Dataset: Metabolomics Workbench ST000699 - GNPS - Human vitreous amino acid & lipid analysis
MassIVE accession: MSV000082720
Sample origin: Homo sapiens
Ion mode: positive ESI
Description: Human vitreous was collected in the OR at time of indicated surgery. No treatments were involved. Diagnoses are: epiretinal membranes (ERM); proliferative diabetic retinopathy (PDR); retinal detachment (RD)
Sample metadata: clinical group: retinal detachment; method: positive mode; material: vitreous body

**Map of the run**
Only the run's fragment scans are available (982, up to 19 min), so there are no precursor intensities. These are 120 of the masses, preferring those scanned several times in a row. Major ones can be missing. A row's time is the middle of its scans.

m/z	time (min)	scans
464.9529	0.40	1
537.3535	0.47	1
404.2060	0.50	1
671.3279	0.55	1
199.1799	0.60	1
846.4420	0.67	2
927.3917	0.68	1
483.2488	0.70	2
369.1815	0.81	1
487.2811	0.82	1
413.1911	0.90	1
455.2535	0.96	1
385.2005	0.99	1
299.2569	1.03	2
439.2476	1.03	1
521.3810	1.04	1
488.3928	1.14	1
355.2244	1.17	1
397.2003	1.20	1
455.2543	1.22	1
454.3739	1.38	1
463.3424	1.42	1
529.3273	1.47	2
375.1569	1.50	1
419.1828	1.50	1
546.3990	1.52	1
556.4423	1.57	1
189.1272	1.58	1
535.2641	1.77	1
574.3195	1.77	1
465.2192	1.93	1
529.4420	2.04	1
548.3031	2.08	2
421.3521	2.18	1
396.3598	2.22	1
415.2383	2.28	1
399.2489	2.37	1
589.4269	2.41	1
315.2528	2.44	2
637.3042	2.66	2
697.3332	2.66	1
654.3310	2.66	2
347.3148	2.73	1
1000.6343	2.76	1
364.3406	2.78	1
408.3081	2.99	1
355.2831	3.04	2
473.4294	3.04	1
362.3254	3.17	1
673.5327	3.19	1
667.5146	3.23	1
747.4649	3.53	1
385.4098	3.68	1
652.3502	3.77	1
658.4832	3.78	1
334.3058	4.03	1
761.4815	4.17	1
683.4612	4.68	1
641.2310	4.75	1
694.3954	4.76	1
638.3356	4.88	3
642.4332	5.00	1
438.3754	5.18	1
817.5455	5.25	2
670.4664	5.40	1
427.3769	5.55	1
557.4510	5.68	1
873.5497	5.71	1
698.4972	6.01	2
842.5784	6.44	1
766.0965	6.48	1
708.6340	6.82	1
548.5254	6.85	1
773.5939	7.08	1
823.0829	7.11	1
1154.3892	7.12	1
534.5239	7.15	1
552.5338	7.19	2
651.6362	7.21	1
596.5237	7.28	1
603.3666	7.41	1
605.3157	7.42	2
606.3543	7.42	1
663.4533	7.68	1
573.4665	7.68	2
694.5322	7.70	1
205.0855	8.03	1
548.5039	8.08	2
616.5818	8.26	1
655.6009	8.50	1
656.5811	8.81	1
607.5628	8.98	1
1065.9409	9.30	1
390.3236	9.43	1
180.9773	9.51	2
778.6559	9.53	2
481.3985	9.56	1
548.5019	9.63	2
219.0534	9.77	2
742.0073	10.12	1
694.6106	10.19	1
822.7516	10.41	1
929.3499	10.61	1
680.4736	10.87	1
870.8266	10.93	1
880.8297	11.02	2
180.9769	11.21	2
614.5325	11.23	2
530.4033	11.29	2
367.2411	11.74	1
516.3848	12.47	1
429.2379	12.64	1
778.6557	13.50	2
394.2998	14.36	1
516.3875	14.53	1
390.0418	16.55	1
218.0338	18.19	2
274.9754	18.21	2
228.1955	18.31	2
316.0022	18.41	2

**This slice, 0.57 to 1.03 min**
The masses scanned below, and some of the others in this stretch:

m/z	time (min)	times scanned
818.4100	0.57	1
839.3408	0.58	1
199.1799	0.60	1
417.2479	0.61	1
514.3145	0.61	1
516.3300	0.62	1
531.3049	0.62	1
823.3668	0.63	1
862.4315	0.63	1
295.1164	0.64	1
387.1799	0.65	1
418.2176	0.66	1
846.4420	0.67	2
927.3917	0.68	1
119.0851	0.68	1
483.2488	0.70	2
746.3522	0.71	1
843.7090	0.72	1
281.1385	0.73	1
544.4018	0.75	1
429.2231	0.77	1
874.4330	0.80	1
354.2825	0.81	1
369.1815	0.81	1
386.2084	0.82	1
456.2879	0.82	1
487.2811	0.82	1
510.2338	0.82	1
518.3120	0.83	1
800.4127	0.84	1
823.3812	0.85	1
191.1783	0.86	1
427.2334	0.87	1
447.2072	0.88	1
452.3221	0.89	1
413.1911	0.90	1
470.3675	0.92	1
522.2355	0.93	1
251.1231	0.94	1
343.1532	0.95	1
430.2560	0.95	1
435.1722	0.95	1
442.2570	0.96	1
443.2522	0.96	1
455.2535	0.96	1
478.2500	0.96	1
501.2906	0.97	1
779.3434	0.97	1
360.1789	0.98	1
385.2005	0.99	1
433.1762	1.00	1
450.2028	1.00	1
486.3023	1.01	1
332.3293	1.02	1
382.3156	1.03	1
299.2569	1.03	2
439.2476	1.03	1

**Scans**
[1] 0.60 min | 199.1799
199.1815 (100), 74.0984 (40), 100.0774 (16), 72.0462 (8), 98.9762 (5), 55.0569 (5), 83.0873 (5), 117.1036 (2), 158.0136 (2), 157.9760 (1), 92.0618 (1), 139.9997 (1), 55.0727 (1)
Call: Composition C11H23N2O+; not identified further. A better scan would help confirm this.

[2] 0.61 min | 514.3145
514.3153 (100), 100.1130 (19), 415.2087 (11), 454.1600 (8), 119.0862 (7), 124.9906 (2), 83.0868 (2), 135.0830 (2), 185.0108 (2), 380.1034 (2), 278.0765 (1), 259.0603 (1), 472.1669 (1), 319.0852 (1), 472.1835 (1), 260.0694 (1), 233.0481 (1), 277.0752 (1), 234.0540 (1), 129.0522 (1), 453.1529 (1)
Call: Low-mass fragments fit 119.0862 C9H11+, 100.1130 C6H14N+. No confident formula. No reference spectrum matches.

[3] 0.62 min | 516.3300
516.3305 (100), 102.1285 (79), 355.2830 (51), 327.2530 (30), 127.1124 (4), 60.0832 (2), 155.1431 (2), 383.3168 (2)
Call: Low-mass fragments fit 102.1285 C6H16N+. Ranked ion formulas (unconfirmed): C30H46NO6+, score 0.48. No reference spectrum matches.

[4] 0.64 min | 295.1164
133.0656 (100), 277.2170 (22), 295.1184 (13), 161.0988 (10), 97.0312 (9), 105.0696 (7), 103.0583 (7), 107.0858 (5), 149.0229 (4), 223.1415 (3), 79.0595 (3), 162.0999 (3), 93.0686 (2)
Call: Composition C15H19O6+; not identified further. A better scan would help confirm this. Confidence 0.93.

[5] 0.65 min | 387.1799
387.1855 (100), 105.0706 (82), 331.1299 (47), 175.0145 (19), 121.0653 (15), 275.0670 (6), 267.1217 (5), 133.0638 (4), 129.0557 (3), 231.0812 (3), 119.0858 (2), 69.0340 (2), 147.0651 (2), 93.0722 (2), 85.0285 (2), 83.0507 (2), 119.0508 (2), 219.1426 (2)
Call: Low-mass fragments fit 121.0653 C8H9O+, 105.0706 C8H9+. No confident formula. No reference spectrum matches.

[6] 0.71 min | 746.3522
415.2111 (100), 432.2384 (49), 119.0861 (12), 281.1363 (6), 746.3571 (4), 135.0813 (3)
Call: Low-mass fragments fit 119.0861 C9H11+. Ranked ion formulas (unconfirmed): C43H56NO6S2+, score 0.26. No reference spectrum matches.

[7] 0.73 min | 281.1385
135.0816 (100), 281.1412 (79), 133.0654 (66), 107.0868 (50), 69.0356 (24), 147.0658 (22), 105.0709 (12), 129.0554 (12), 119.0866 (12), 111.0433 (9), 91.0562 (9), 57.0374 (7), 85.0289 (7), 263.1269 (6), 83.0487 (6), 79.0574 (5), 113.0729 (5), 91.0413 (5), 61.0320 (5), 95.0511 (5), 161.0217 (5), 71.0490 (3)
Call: Mass differences fit C6H10O4 to 135.0816, C6H10O5 to 119.0866. Low-mass fragments fit 135.0816 C9H11O+, 129.0554 C6H9O3+, 119.0866 C9H11+, 105.0709 C8H9+, 85.0289 C4H5O2+. No confident formula. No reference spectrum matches.

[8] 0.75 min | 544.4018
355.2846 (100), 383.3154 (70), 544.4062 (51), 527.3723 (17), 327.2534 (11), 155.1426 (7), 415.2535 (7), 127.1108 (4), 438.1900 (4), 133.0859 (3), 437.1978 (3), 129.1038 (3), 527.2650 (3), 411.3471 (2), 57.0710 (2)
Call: Ranked ion formulas (unconfirmed): C33H54NO5+, score 0.26. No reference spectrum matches.

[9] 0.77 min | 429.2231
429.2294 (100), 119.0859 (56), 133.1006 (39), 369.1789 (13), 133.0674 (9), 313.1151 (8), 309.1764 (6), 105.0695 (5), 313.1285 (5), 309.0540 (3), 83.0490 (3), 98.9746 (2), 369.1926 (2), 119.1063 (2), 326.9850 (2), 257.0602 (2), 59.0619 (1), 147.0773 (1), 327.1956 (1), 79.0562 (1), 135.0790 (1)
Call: Low-mass fragments fit 133.1006 C10H13+, 119.0859 C9H11+, 105.0695 C8H9+. Ranked ion formulas (unconfirmed): C21H37N2O3S2+, score 0.12. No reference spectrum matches.

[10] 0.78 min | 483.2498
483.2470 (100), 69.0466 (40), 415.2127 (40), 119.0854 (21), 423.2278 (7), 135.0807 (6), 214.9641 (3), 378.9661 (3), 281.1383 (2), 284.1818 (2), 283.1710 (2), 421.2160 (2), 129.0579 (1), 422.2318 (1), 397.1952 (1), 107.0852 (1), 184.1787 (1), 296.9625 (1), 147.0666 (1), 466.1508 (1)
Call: Mass differences fit C2H4O2 to 423.2278. Low-mass fragments fit 119.0854 C9H11+. No confident formula. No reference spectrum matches.

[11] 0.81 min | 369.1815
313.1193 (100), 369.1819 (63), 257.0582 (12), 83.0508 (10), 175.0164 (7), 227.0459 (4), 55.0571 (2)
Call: Mass differences fit C4H8 to 313.1193. Ranked ion formulas (unconfirmed): C19H30O5P+, score 0.66; C24H26NaO2+, score 0.12. Top candidate: [M+H]+ of C19H29O5P. Under C19H30O5P+: fragment formulas: 313.1193 C15H22O5P+, 257.0582 C11H14O5P+, 227.0459 C10H12O4P+, 175.0164 C6H8O4P+. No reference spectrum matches.

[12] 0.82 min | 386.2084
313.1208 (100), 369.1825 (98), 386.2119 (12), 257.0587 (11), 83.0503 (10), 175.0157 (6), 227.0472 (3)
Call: Mass differences fit NH3 to 369.1825. Peaks explained: 369.1825 C19H30O5P+, 313.1208 C15H22O5P+. Tentative composition C19H33NO5P+. Confidence 0.57.

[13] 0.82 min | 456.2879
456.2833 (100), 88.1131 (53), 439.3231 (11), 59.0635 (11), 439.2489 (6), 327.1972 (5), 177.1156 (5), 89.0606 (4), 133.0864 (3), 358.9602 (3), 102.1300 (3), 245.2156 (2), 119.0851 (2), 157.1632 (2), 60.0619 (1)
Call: Low-mass fragments fit 133.0864 C6H13O3+, 89.0606 C4H9O2+, 88.1131 C5H14N+. Ranked ion formulas (unconfirmed): C31H38NO2+, score 0.34. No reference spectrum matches.

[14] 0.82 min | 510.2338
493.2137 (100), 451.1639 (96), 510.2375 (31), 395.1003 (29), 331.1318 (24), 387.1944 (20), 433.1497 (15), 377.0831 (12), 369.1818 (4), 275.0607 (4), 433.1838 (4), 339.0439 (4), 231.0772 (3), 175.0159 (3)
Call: Assigned product ions: 493.2137 C22H39O8P2+, 451.1639 C19H33O8P2+, 395.1003 C15H25O8P2+. C22H42NO8P2+; most likely C22H38O8P2 as [M+NH4]+. No structure assigned. Confidence 0.82.

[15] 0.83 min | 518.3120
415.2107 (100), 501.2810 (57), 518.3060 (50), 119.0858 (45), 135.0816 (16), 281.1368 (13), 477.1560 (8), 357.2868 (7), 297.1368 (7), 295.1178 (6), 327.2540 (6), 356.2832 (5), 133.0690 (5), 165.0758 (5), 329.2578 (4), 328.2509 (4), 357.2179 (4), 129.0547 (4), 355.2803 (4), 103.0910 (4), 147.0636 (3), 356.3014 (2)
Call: Low-mass fragments fit 135.0816 C9H11O+, 119.0858 C9H11+. No confident formula. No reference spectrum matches.

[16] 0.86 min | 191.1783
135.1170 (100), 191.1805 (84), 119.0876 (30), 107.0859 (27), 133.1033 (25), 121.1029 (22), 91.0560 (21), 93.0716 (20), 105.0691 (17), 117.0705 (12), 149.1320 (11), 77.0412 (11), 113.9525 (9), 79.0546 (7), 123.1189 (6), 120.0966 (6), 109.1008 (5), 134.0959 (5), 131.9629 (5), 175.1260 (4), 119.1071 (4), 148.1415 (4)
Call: Mass differences fit C3H6 to 149.1320, C4H8 to 135.1170. Low-mass fragments fit 149.1320 C11H17+, 135.1170 C10H15+, 109.1008 C8H13+, 107.0859 C8H11+, 79.0546 C6H7+. Ranked ion formulas (unconfirmed): C14H23+, score 0.31. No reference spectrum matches.

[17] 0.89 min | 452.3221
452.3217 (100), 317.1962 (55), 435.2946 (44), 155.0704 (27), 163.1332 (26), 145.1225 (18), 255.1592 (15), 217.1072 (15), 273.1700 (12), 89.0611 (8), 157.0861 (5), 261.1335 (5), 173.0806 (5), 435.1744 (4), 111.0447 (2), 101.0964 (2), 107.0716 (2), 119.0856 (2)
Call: Assigned ions: 435.2946 C22H43O8+, 163.1332 C8H19O3+, 155.0704 C8H11O3+, 145.1225 C8H17O2+. Composition C22H46NO8+; not identified further. Confidence 0.98.

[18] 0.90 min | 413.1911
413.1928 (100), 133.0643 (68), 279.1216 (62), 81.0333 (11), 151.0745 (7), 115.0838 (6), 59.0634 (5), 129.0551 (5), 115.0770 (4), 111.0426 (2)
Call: Low-mass fragments fit 129.0551 C6H9O3+. Ranked ion formulas (unconfirmed): C19H29N2O8+, score 0.19. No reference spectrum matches.

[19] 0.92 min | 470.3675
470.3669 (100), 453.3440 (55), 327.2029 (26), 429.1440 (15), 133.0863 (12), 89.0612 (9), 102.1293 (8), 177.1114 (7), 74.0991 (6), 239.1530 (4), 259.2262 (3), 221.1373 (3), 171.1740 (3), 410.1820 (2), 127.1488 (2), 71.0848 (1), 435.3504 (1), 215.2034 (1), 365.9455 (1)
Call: Mass differences fit NH3 to 453.3440. Fragment formulas: 453.3440 C23H49O8+, 327.2029 C14H31O8+, 133.0863 C6H13O3+. C23H52NO8+; most likely C23H48O8 as [M+NH4]+. No structure assigned. Confidence 0.72.
Chance of each structure for C23H48O8 [M+NH4]+: 38% CCCCCCCCCOCCOCCOCCOCCOCCOCCOCCO; 62% other

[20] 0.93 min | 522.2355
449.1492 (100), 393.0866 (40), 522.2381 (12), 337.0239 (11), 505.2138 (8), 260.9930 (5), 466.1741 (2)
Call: Ranked ion formulas (unconfirmed): C23H40NO10S+, score 0.42. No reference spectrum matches.

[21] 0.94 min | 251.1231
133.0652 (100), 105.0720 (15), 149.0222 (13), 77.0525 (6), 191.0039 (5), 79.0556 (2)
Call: Ranked ion formulas (unconfirmed): C9H19N2O6+, score 0.12. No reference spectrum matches.

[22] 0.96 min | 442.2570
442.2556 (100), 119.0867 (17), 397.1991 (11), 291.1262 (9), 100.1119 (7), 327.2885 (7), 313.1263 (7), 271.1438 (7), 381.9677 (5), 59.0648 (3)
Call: Mass differences fit C2H7N to 397.1991. Low-mass fragments fit 100.1119 C6H14N+. No confident formula. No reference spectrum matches.

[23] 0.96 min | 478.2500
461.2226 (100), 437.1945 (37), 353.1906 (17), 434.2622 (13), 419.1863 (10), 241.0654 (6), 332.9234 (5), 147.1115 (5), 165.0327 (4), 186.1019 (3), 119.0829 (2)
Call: Mass differences fit NH3 to 461.2226, CO2 to 434.2622. No confident formula. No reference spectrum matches.

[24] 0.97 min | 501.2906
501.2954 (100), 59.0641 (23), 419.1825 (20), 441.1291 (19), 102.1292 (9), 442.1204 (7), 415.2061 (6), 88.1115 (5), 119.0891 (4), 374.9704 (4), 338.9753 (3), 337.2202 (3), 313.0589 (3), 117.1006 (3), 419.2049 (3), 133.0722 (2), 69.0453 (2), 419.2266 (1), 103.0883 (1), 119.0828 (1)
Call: Low-mass fragments fit 88.1115 C5H14N+, 69.0453 C3H5N2+. No confident formula. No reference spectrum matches.

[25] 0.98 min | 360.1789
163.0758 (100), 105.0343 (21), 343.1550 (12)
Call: Peaks explained: 343.1550 C20H23O5+, 163.0758 C10H11O2+, 105.0343 C7H5O+. Tentatively Di(propylene glycol) dibenzoate, CC(COCC(C)OC(=O)c1ccccc1)OC(=O)c1ccccc1 or a related isomer (C20H22O5, [M+NH4]+). Confidence 0.58.
Chance of each structure for C20H22O5 [M+NH4]+: 40% Di(propylene glycol) dibenzoate, CC(COCC(C)OC(=O)c1ccccc1)OC(=O)c1ccccc1; 8% 3-(3-benzoyloxypropoxy)propyl benzoate, O=C(OCCCOCCCOC(=O)c1ccccc1)c1ccccc1; 4% 2-(2-benzoyloxypropoxy)propyl benzoate, CC(COC(=O)c1ccccc1)OCC(C)OC(=O)c1ccccc1; 3% 2-(1-benzoyloxypropan-2-yloxy)propyl benzoate, CC(COC(=O)c1ccccc1)OC(C)COC(=O)c1ccccc1; 45% other

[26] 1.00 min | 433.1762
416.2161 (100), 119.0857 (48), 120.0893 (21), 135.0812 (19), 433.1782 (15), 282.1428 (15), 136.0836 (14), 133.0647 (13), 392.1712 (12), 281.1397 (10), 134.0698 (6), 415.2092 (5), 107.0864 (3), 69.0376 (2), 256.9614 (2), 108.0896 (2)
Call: Low-mass fragments fit 135.0812 C9H11O+, 119.0857 C9H11+. No confident formula. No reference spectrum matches.

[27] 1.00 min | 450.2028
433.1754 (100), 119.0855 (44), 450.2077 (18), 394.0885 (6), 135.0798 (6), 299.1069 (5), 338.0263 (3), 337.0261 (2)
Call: Low-mass fragments fit 119.0855 C9H11+. Ranked ion formulas (unconfirmed): C25H28N3O5+, score 0.36; C23H33NO6P+, score 0.19; C20H33N3NaO5S+, score 0.12. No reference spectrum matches.

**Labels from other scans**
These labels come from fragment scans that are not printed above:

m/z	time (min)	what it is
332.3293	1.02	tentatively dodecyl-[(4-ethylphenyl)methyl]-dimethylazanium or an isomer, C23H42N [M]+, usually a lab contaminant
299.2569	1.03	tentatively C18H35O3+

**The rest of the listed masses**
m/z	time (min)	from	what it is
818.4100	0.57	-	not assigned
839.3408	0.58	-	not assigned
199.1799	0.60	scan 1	probably C11H23N2O+
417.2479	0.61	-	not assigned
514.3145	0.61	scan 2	not assigned
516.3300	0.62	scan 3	not assigned
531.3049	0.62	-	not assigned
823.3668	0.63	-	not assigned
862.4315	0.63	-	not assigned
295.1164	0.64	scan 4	probably C15H19O6+
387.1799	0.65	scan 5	not assigned
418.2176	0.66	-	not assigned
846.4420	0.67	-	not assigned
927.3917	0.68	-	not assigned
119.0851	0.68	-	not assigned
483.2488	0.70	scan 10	not assigned
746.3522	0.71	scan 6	not assigned
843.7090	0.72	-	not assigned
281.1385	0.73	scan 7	not assigned
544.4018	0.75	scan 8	not assigned
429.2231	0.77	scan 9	not assigned
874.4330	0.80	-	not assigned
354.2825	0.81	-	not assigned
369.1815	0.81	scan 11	not assigned
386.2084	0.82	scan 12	tentatively C19H33NO5P+
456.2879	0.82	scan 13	not assigned
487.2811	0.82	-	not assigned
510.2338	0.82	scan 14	probably C22H38O8P2 [M+NH4]+
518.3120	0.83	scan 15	not assigned
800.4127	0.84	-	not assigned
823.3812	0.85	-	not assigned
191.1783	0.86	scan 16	not assigned
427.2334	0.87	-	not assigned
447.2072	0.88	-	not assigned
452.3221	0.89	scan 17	C22H46NO8+
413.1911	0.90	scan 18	not assigned
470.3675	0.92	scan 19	probably C23H48O8 [M+NH4]+
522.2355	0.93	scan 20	not assigned
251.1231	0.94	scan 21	not assigned
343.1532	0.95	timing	probably [M+H]+ of the molecule that gives 360.1789 (tentatively Di(propylene glycol) dibenzoate or an isomer), usually a lab contaminant
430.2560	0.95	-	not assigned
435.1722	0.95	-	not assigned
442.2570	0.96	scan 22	not assigned
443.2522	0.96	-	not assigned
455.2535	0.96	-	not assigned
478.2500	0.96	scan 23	not assigned
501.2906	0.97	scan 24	not assigned
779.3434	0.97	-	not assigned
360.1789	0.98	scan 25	tentatively Di(propylene glycol) dibenzoate or an isomer, C20H22O5 [M+NH4]+, usually a lab contaminant
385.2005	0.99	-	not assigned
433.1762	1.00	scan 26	not assigned
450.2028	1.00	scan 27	not assigned
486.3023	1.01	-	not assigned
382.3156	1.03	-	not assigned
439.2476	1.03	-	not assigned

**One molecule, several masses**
- At 0.98 min, 2 masses probably come from one molecule, tentatively Di(propylene glycol) dibenzoate or an isomer (C20H22O5), usually a lab contaminant: 360.1789 [M+NH4]+ and 343.1532 [M+H]+.